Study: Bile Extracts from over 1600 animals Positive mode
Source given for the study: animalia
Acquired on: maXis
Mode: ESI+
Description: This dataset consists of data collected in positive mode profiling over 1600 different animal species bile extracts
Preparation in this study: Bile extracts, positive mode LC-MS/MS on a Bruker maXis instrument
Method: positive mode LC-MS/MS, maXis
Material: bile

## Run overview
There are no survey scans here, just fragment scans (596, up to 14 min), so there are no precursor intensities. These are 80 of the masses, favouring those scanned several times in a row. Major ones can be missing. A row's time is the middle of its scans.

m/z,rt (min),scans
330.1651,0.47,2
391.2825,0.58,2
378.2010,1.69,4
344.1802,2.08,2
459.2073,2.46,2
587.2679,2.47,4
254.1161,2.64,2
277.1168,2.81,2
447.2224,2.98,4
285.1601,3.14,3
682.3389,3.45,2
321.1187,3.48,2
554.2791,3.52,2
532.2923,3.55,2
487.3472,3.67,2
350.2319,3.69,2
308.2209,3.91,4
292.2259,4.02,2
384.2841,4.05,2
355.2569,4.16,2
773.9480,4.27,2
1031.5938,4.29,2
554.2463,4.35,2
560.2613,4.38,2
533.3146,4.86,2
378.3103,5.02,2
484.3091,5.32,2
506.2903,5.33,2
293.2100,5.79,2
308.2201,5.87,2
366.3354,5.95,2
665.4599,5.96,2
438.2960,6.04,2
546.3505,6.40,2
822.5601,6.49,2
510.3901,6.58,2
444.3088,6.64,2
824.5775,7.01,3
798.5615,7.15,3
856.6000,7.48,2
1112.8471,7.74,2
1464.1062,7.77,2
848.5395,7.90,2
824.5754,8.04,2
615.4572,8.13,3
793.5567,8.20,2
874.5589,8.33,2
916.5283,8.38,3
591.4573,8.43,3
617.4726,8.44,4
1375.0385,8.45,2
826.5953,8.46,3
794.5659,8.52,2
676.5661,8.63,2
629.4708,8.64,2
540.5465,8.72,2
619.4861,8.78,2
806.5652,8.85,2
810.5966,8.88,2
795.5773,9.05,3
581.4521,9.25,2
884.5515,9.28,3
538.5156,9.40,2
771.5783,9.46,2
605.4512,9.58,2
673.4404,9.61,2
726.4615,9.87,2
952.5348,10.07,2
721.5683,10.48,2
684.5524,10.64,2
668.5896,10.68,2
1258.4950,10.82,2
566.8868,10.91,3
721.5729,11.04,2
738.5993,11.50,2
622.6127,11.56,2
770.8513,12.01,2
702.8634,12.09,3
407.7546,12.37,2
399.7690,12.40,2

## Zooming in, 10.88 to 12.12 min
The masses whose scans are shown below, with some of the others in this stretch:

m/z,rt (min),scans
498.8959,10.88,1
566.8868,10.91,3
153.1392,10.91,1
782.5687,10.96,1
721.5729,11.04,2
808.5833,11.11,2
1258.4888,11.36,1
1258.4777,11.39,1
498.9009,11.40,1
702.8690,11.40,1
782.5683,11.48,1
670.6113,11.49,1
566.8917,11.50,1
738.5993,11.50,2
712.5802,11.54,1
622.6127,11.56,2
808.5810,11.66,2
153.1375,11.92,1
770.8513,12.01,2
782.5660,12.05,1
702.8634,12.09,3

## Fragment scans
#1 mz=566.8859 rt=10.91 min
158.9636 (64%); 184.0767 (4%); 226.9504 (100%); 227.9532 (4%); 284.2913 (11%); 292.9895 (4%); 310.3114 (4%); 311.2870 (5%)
Likely salt cluster ion.

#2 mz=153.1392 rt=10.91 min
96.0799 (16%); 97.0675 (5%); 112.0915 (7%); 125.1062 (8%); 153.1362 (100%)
The ion is C9H17N2+. Likely class: Azepanes.
Fragment ions: 96.0799 = C6H10N+ (loss of C3H7N); 125.1062 = C7H13N2+ (loss of C2H4)

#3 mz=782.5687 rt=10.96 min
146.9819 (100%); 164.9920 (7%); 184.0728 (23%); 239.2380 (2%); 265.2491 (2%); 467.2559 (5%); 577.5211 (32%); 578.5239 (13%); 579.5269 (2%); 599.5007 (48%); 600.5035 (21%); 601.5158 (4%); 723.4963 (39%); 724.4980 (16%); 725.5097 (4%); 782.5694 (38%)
The ion is C42H82NNaO8P+. Likely class: Glycerophospholipids.
Fragment ions: 164.9920 = C2H7NaO5P+; 723.4963 = C39H73NaO8P+ (loss of C3H9N); 782.5694 = C42H82NNaO8P+ precursor

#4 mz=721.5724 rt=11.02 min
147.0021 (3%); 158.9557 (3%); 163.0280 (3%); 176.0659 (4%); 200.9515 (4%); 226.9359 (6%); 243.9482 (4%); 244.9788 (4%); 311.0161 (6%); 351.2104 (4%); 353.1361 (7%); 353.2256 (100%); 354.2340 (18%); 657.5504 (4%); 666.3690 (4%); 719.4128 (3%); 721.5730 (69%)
Ion formula probably C47H77O5+. A better scan would help confirm this.
Fragment ions: 351.2104 = C27H27+; 353.2256 = C27H29+; 721.5730 = C47H77O5+ precursor

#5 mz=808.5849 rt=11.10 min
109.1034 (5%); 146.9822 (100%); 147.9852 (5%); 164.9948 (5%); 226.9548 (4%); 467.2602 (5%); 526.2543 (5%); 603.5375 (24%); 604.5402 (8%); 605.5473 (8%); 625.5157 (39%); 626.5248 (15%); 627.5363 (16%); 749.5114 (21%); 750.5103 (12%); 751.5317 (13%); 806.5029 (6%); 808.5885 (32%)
The ion is C44H84NNaO8P+. Likely class: Glycerophospholipids.
Fragment ions: 526.2543 = C24H42NNaO8P+; 603.5375 = C39H71O4+; 749.5114 = C41H75NaO8P+ (loss of C3H9N); 750.5103 = C40H74NNaO8P+ (loss of C4H10); 808.5885 = C44H84NNaO8P+ precursor

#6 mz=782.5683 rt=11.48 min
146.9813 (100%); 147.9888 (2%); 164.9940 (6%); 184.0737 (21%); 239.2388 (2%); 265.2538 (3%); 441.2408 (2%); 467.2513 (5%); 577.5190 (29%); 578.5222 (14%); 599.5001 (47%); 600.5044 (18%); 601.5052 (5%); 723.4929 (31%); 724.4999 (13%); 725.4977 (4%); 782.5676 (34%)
The ion is C42H82NNaO8P+. Likely class: Glycerophospholipids.
Fragment ions: 146.9813 = C2H5NaO4P+; 467.2513 = C23H41NaO6P+; 723.4929 = C39H73NaO8P+ (loss of C3H9N); 782.5676 = C42H82NNaO8P+ precursor

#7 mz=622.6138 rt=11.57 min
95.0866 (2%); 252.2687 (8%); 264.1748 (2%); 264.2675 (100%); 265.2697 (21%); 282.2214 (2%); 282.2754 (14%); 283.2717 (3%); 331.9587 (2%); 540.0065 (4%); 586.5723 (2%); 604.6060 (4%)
[M+H]+ of Cer 18:1;O2/22:0, C40H79NO3 (rule-based lipid annotation). Double-bond positions are not determined.
Fragment ions: 252.2687 = C17H34N+; 264.2675 = C18H34N+; 282.2754 = C18H36NO+

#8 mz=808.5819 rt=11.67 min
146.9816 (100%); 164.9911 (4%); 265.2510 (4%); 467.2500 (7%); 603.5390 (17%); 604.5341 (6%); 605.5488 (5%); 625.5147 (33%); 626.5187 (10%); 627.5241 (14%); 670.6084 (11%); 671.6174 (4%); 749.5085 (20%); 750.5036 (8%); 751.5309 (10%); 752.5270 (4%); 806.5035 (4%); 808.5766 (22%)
The ion is C44H84NNaO8P+. Likely class: Glycerophospholipids.
Fragment ions: 146.9816 = C2H5NaO4P+; 467.2500 = C23H41NaO6P+; 749.5085 = C41H75NaO8P+ (loss of C3H9N); 750.5036 = C40H74NNaO8P+ (loss of C4H10); 751.5309 = C41H77NaO8P+ (loss of C3H7N); 808.5766 = C44H84NNaO8P+ precursor

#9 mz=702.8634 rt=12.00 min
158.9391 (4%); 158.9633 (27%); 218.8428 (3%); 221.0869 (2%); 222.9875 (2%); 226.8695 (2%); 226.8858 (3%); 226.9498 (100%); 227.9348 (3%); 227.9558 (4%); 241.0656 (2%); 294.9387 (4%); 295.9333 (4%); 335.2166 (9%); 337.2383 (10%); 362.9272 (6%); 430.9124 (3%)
Likely salt cluster ion. A better scan would help confirm this.

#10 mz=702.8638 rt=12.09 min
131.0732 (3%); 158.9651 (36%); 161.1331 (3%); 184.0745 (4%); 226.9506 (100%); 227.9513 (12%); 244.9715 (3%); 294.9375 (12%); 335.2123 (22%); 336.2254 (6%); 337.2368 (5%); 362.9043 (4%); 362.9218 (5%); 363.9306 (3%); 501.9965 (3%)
Likely salt cluster ion. A better scan would help confirm this.

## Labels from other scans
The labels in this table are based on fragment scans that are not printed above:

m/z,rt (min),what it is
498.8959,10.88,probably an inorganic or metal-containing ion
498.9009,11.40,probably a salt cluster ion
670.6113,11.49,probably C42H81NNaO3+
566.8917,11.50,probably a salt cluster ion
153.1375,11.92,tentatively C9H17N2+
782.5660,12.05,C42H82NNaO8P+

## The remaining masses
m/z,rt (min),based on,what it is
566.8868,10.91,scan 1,probably a salt cluster ion
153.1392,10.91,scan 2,C9H17N2+
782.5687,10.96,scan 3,C42H82NNaO8P+
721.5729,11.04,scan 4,tentatively C47H77O5+
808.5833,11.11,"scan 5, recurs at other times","C44H84NNaO8P+ (perhaps background, or a peak's tail)"
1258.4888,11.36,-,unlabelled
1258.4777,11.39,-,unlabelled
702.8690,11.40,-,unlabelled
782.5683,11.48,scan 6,C42H82NNaO8P+
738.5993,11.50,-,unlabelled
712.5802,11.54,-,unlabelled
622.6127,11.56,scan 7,"Cer 18:1;O2/22:0, C40H79NO3 [M+H]+"
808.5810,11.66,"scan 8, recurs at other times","C44H84NNaO8P+ (perhaps background, or a peak's tail)"
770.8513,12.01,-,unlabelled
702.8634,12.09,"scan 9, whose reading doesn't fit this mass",unlabelled